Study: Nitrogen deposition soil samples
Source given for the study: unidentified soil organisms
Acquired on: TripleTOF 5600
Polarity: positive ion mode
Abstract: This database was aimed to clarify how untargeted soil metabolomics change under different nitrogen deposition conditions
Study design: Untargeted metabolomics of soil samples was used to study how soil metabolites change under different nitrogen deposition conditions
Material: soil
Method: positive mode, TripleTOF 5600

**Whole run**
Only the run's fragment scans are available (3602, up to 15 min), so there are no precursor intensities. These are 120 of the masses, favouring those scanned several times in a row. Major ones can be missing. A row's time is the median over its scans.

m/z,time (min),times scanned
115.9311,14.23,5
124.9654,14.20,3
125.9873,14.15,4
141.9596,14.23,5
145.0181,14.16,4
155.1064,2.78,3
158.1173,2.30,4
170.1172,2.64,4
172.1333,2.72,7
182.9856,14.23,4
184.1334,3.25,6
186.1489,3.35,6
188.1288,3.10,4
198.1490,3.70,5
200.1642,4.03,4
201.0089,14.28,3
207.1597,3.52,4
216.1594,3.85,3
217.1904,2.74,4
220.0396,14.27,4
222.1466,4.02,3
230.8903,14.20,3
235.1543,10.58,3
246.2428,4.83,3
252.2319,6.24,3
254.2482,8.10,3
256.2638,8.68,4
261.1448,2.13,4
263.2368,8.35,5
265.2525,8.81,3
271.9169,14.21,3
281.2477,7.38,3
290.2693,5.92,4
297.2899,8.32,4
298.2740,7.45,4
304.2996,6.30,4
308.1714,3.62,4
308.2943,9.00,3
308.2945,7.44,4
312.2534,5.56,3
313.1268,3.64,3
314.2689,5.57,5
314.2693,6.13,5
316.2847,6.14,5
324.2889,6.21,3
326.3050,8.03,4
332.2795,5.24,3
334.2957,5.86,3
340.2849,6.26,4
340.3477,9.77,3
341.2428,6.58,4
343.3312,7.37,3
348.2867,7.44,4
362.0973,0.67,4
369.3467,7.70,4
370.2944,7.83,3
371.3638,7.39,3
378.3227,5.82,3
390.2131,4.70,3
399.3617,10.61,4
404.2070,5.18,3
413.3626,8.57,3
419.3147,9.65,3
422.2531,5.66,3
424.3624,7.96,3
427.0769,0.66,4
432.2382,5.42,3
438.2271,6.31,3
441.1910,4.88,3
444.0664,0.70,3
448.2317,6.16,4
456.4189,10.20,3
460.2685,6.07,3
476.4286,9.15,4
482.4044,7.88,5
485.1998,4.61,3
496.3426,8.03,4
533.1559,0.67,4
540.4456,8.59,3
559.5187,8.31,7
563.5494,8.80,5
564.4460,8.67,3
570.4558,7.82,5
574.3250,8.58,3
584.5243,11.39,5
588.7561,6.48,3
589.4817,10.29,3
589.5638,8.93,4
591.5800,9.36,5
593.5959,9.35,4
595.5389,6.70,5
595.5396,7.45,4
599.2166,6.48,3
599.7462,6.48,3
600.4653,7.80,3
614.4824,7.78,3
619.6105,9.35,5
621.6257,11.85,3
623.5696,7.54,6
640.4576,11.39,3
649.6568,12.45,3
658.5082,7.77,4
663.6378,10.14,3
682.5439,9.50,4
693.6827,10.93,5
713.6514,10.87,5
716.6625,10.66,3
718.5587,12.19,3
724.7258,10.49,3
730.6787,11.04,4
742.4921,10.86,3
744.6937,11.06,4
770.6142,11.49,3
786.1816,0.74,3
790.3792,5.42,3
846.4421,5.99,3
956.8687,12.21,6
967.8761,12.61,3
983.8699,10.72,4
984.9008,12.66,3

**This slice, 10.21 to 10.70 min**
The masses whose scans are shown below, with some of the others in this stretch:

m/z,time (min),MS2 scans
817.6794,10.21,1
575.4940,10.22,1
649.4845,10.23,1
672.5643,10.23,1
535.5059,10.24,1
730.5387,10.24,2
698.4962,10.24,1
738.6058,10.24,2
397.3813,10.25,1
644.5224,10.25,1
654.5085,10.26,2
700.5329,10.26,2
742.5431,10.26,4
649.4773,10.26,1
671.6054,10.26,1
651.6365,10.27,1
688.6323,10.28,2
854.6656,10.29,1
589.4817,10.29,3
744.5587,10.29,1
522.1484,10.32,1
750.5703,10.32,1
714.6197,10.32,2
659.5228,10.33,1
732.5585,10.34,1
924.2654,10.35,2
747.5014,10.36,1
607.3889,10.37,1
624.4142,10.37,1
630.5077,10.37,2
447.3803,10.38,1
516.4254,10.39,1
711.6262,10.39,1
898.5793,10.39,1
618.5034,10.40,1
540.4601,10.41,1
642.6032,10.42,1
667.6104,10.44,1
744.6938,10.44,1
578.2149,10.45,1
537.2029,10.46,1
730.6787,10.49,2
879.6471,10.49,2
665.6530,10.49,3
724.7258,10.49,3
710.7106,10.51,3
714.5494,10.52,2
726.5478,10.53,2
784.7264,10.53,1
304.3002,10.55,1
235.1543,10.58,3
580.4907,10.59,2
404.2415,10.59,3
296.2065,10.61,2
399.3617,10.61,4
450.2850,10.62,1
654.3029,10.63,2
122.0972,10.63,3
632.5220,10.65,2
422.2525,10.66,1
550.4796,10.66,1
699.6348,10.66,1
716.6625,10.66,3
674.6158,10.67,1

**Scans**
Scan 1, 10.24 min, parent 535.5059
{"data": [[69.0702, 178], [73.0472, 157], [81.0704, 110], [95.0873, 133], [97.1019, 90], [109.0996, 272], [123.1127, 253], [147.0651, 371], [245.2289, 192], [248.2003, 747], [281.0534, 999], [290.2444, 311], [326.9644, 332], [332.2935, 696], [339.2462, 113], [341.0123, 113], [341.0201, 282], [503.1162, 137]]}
Small ions: 97.1019 C7H13+, 81.0704 C6H9+, 69.0702 C5H9+. No formula scored well. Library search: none.

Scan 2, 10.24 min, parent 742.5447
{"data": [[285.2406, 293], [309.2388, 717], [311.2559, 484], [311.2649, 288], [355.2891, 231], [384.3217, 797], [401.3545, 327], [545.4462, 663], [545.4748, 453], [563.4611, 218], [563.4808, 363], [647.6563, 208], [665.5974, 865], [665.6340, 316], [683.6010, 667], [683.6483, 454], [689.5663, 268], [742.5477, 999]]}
The ion is best explained as C41H76NO10+.
Peak assignments:
  742.5477 = C41H76NO10+ (precursor)
  563.4808 = C39H63O2+
  545.4462 = C31H61O7+
  311.2559 = C19H35O3+
  285.2406 = C17H33O3+

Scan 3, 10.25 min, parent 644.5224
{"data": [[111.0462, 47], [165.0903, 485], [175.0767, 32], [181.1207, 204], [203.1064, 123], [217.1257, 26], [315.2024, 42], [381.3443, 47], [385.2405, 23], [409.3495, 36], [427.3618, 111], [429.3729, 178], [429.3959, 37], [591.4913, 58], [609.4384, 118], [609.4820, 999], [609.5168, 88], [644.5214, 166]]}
Ion C40H70NO5+, likely [M+NH4]+ of C40H66O5; structure open.

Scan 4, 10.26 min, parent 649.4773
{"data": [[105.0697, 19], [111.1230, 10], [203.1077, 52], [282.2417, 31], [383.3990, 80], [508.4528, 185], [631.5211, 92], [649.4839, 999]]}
Elutes with scan 3, and together they fit one molecule, C40H66O5, as [M+NH4]+ there and [M+Na]+ here. That would make the ion C40H66NaO5+.
Peak assignments:
  649.4839 = C40H66NaO5+ (precursor)
  203.1077 = C13H15O2+
  105.0697 = C8H9+

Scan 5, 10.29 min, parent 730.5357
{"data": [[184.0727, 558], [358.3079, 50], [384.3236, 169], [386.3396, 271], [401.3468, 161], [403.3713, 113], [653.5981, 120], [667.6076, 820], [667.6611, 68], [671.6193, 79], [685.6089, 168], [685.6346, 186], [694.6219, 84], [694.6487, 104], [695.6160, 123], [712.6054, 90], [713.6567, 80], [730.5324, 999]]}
phosphatidylcholine; PC 32:2; C40H76NO8P; [M+H]+.
Peak assignments:
  730.5324 = C40H77NO8P+ (precursor)
  184.0727 = C5H15NO4P+

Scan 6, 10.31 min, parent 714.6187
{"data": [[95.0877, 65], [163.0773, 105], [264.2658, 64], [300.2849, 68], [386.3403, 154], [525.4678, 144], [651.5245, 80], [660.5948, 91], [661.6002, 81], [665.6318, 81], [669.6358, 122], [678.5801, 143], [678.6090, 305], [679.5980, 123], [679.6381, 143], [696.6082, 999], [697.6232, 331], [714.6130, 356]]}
Tentative composition C42H84NO7+. This scan alone may not settle the call. Estimated probability 0.79.
Peak assignments:
  696.6082 = C42H82NO6+ (loss of H2O)
  678.6090 = C42H80NO5+ (loss of 2 H2O)
  661.6002 = C39H81O7+ (loss of C3H3N)
  660.5948 = C42H78NO4+ (loss of 3 H2O)
  386.3403 = C26H44NO+

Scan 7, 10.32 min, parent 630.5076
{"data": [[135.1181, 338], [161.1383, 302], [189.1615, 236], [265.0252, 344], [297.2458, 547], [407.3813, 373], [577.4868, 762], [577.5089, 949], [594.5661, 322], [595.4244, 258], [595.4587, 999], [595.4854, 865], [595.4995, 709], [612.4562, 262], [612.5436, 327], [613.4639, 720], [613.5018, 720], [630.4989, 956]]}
Tentative composition C39H68NO5+. This scan alone may not settle the call.

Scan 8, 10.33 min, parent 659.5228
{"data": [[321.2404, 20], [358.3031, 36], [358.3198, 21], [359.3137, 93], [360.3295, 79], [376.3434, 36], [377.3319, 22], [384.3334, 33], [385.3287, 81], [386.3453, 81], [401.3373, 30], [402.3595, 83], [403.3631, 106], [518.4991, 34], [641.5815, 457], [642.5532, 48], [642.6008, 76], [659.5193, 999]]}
Tentative composition C39H72NaO6+. Another ion of the same compound would help confirm this.

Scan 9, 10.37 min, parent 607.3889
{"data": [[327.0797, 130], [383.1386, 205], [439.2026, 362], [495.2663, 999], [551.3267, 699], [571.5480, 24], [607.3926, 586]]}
Ion C38H56O4P+, likely [M+H]+ of C38H55O4P; structure open. Estimated probability 0.86.
Possible structures for C38H55O4P [M+H]+ (probability):
  CC(C)(C)c1ccc(OP(=O)(Oc2ccc(C(C)(C)C)cc2C(C)(C)C)Oc2ccc(C(C)(C)C)cc2C(C)(C)C)cc1 (in silico), p=0.16
  (2-tert-butylphenyl) bis(2,4-ditert-butylphenyl) phosphate, CC(C)(C)c1ccc(OP(=O)(Oc2ccccc2C(C)(C)C)Oc2ccc(C(C)(C)C)cc2C(C)(C)C)c(C(C)(C)C)c1, p=0.04
  something else, p=0.80
Peak assignments:
  607.3926 = C38H56O4P+ (precursor)
  551.3267 = C34H48O4P+ (loss of C4H8)
  495.2663 = C30H40O4P+
  439.2026 = C26H32O4P+
  383.1386 = C22H24O4P+

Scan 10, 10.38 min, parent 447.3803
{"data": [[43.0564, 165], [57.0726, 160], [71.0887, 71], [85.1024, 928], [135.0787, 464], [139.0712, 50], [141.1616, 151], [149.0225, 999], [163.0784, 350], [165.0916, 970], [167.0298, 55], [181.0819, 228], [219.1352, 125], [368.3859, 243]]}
Tentative composition C29H51O3+. This scan alone may not settle the call.

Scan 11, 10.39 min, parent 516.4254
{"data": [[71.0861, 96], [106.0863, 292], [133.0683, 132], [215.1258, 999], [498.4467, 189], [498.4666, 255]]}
Small ions: 106.0863 C4H12NO2+, 71.0861 C5H11+. No formula scored well. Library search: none.

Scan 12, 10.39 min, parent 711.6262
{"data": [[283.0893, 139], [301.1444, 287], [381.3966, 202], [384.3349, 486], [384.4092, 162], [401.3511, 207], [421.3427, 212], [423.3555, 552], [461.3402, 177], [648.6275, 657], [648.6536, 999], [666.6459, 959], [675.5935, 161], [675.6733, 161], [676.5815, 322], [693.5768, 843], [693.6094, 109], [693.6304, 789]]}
Tentative composition C42H83N2O6+. Another ion of the same compound would help confirm this.

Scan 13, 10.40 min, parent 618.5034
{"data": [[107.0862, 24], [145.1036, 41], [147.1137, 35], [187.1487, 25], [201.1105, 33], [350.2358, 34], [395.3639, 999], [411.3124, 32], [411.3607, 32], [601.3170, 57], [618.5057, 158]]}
Tentative composition C38H68NO5+. This scan alone may not settle the call. Estimated probability 0.67.
Peak assignments:
  618.5057 = C38H68NO5+ (precursor)
  395.3639 = C29H47+

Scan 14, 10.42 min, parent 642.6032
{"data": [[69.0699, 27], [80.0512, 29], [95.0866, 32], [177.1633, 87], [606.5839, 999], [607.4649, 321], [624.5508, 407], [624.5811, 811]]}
Tentative composition C39H80NO5+.

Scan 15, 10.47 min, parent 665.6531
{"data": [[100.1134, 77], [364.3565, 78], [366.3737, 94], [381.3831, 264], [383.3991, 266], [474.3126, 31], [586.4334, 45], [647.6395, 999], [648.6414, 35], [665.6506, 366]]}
Ion formula C42H85N2O3+; adduct and structure open. Estimated probability 1.00.
Peak assignments:
  665.6506 = C42H85N2O3+ (precursor)
  647.6395 = C42H83N2O2+ (loss of H2O)
  383.3991 = C24H51N2O+
  381.3831 = C24H49N2O+
  366.3737 = C24H48NO+
  364.3565 = C24H46NO+
  100.1134 = C6H14N+

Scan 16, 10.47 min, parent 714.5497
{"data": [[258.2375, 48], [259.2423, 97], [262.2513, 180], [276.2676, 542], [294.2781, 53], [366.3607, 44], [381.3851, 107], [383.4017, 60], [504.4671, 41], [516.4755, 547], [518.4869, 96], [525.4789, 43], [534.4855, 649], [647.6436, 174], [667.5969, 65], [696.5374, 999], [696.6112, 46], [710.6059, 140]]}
Ion C40H76NO9+, likely [M+H]+ of C40H75NO9; structure open. Estimated probability 0.97. Likely class: Sphingolipids.
Peak assignments:
  696.5374 = C40H74NO8+ (loss of H2O)
  534.4855 = C34H64NO3+
  516.4755 = C34H62NO2+
  504.4671 = C29H62NO5+
  294.2781 = C19H36NO+
  276.2676 = C19H34N+
  262.2513 = C18H32N+
  259.2423 = C19H31+

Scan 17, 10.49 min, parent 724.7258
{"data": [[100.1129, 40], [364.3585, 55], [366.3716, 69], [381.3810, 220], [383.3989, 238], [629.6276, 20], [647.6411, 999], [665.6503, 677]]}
Losses from the precursor: C3H9N to 665.6503. Candidate ion formulas, none certain: C50H94NO+, score 0.08. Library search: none.

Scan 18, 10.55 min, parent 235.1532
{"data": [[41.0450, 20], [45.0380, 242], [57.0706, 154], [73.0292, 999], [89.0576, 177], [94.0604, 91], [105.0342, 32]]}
Ion C11H23O5+, likely [M+H]+ of C11H22O5; structure open. Estimated probability 0.99. Likely class: Carboxylic acids and derivatives.
Possible structures for C11H22O5 [M+H]+ (probability):
  2-[2-(2-butoxyethoxy)ethoxy]ethyl formate, CCCCOCCOCCOCCOC=O, p=0.23
  something else, p=0.77
Peak assignments:
  73.0292 = C3H5O2+
  57.0706 = C4H9+

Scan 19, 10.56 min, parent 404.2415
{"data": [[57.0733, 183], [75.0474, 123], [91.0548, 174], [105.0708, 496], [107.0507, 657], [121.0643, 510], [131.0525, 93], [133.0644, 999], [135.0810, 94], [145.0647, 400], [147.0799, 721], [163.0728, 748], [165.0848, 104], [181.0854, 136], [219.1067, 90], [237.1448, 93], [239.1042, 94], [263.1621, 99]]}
Ion formula C23H34NO5+; adduct and structure open. Estimated probability 0.98.
Peak assignments:
  263.1621 = C16H23O3+
  181.0854 = C10H13O3+
  147.0799 = C10H11O+
  145.0647 = C10H9O+
  135.0810 = C9H11O+
  133.0644 = C9H9O+
  121.0643 = C8H9O+
  107.0507 = C7H7O+
  105.0708 = C8H9+
  91.0548 = C7H7+

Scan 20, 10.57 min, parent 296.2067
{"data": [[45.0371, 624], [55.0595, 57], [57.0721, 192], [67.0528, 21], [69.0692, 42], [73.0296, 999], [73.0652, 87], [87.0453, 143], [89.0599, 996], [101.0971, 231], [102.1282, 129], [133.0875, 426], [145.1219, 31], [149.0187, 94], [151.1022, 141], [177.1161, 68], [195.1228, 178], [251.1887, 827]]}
Ion C13H30NO6+, likely [M+NH4]+ of C13H26O6; structure open. Estimated probability 0.92.
Possible structures for C13H26O6 [M+NH4]+ (probability):
  CCCCOCCOCCOCCOCCOC=O (in silico), p=0.22
  something else, p=0.78
Peak assignments:
  195.1228 = C8H19O5+
  133.0875 = C6H13O3+
  101.0971 = C6H13O+
  89.0599 = C4H9O2+
  87.0453 = C4H7O2+
  73.0652 = C4H9O+
  73.0296 = C3H5O2+
  69.0692 = C5H9+

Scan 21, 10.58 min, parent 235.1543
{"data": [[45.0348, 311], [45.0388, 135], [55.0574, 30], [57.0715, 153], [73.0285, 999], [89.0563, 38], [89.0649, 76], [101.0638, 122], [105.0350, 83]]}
Ion C11H23O5+, likely [M+H]+ of C11H22O5; structure open. Estimated probability 0.97. Likely class: Carboxylic acids and derivatives.
Possible structures for C11H22O5 [M+H]+ (probability):
  2-[2-(2-butoxyethoxy)ethoxy]ethyl formate, CCCCOCCOCCOCCOC=O, p=0.23
  something else, p=0.77
Peak assignments:
  105.0350 = C7H5O+
  73.0285 = C3H5O2+
  57.0715 = C4H9+
  45.0348 = C2H5O+

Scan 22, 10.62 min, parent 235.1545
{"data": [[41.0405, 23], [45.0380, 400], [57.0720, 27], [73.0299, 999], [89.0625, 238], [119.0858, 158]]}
Ion C11H23O5+, likely [M+H]+ of C11H22O5; structure open. Estimated probability 0.99. Likely class: Carboxylic acids and derivatives.
Possible structures for C11H22O5 [M+H]+ (probability):
  2-[2-(2-butoxyethoxy)ethoxy]ethyl formate, CCCCOCCOCCOCCOC=O, p=0.23
  something else, p=0.77
Peak assignments:
  119.0858 = C9H11+
  73.0299 = C3H5O2+

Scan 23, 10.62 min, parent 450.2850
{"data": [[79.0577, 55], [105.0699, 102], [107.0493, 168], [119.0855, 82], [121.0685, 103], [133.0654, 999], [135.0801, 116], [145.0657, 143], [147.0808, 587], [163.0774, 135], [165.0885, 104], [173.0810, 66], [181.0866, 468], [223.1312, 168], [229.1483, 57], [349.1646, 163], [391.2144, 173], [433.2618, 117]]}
Ion C25H40NO6+, likely [M+NH4]+ of C25H36O6; structure open. Estimated probability 0.99. Likely class: Benzene and substituted derivatives.
Peak assignments:
  433.2618 = C25H37O6+ (loss of NH3)
  391.2144 = C22H31O6+ (loss of C3H9N)
  349.1646 = C19H25O6+
  223.1312 = C13H19O3+
  181.0866 = C10H13O3+
  173.0810 = C8H13O4+
  147.0808 = C10H11O+
  145.0657 = C10H9O+
  135.0801 = C9H11O+
  133.0654 = C9H9O+
  119.0855 = C9H11+
  107.0493 = C7H7O+
  105.0699 = C8H9+

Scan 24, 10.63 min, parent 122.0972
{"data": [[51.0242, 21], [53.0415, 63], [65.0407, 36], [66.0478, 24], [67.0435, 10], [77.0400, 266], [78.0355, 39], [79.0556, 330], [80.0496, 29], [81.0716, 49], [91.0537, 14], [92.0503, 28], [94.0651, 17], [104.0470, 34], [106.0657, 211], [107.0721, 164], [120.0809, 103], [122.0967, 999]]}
Ion C8H12N+, likely [M+H]+ of C8H11N; structure open. Estimated probability 0.99. Likely class: Pyridines and derivatives.
Possible structures for C8H11N [M+H]+ (probability):
  2,4,6-Trimethylpyridine, Cc1cc(C)nc(C)c1, p=0.15
  2,3,6-trimethylpyridine, Cc1ccc(C)c(C)n1, p=0.06
  2,3,5-Trimethylpyridine, Cc1cnc(C)c(C)c1, p=0.04
  something else, p=0.75
Peak assignments:
  122.0967 = C8H12N+ (precursor)
  106.0657 = C7H8N+ (loss of CH4)
  94.0651 = C6H8N+ (loss of C2H4)
  92.0503 = C6H6N+ (loss of C2H6)
  91.0537 = C7H7+ (loss of CH5N)
  80.0496 = C5H6N+ (loss of C3H6)
  79.0556 = C6H7+ (loss of C2H5N)
  78.0355 = C5H4N+ (loss of C3H8)
  77.0400 = C6H5+ (loss of C2H7N)
  51.0242 = C4H3+ (loss of C4H9N)

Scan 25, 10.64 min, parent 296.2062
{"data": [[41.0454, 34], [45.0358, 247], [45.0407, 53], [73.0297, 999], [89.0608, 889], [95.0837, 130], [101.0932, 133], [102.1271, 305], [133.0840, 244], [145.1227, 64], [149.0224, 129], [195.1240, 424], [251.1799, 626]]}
Ion formula C13H30NO6+; adduct and structure open. Estimated probability 0.93.
Peak assignments:
  195.1240 = C8H19O5+
  145.1227 = C8H17O2+
  89.0608 = C4H9O2+
  73.0297 = C3H5O2+

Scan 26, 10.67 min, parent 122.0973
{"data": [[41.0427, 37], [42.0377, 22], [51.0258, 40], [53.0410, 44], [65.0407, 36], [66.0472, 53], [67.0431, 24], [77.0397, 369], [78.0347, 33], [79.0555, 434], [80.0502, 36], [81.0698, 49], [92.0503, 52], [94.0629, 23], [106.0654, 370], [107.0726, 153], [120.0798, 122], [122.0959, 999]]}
Ion C8H12N+, likely [M+H]+ of C8H11N; structure open. Estimated probability 0.99. Likely class: Pyridines and derivatives.
Possible structures for C8H11N [M+H]+ (probability):
  2,4,6-Trimethylpyridine, Cc1cc(C)nc(C)c1, p=0.15
  2,3,6-trimethylpyridine, Cc1ccc(C)c(C)n1, p=0.06
  2,3,5-Trimethylpyridine, Cc1cnc(C)c(C)c1, p=0.04
  something else, p=0.75
Peak assignments:
  122.0959 = C8H12N+ (precursor)
  106.0654 = C7H8N+ (loss of CH4)
  92.0503 = C6H6N+ (loss of C2H6)
  81.0698 = C6H9+ (loss of C2H3N)
  80.0502 = C5H6N+ (loss of C3H6)
  79.0555 = C6H7+ (loss of C2H5N)
  78.0347 = C5H4N+ (loss of C3H8)
  77.0397 = C6H5+ (loss of C2H7N)

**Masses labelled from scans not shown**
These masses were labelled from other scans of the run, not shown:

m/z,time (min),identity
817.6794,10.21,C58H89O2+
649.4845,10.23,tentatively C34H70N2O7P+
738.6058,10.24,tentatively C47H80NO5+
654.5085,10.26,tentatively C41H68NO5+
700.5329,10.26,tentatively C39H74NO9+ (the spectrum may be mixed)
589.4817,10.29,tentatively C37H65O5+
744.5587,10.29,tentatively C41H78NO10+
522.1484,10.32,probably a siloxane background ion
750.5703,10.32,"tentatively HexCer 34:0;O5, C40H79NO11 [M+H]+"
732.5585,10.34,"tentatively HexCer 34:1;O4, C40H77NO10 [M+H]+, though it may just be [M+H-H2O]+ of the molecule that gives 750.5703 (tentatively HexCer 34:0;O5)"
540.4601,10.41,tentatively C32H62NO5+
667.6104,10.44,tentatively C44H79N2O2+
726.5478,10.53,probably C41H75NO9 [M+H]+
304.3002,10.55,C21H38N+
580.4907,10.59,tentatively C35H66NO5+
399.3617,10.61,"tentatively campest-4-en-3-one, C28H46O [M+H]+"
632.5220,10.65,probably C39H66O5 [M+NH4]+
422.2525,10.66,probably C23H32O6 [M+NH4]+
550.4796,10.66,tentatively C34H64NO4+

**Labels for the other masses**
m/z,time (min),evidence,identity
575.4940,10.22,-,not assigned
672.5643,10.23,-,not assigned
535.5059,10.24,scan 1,not assigned
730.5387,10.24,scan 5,"PC 32:2, C40H76NO8P [M+H]+"
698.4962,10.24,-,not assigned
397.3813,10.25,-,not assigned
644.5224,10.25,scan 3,probably C40H66O5 [M+NH4]+
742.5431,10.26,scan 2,C41H76NO10+
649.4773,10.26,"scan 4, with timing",probably [M+Na]+ of the molecule that gives 644.5224 (C40H66O5)
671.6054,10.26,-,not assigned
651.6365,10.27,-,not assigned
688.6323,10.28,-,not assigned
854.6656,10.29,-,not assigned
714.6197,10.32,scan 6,tentatively C42H84NO7+
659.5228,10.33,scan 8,tentatively C39H72NaO6+
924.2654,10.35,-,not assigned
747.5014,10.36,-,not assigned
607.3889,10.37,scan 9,probably C38H55O4P [M+H]+
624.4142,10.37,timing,probably [M+NH4]+ of the molecule that gives 607.3889 (C38H55O4P)
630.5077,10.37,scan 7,tentatively C39H68NO5+
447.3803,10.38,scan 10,tentatively C29H51O3+
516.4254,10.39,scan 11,not assigned
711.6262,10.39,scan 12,tentatively C42H83N2O6+
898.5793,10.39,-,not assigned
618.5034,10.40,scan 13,tentatively C38H68NO5+
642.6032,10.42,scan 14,tentatively C39H80NO5+
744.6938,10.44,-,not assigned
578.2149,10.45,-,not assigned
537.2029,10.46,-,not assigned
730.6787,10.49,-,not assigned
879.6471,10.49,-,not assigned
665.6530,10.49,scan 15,C42H85N2O3+
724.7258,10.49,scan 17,not assigned
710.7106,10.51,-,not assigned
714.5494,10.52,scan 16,probably C40H75NO9 [M+H]+
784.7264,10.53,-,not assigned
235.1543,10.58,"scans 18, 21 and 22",probably C11H22O5 [M+H]+
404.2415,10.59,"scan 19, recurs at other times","C23H34NO5+ (perhaps background, or a peak's tail)"
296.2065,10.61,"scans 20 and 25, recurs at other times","probably C13H26O6 [M+NH4]+ (perhaps background, or a peak's tail)"
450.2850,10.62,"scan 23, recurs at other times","probably C25H36O6 [M+NH4]+ (perhaps background, or a peak's tail)"
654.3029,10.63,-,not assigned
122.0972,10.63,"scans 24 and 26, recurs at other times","probably C8H11N [M+H]+ (perhaps background, or a peak's tail)"
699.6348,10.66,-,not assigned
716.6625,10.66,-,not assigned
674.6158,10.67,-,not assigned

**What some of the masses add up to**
- At 10.25 min, 2 masses probably come from one molecule, C40H66O5: 644.5224 [M+NH4]+ and 649.4773 [M+Na]+.
- At 10.37 min, 2 masses probably come from one molecule, C38H55O4P: 607.3889 [M+H]+ and 624.4142 [M+NH4]+.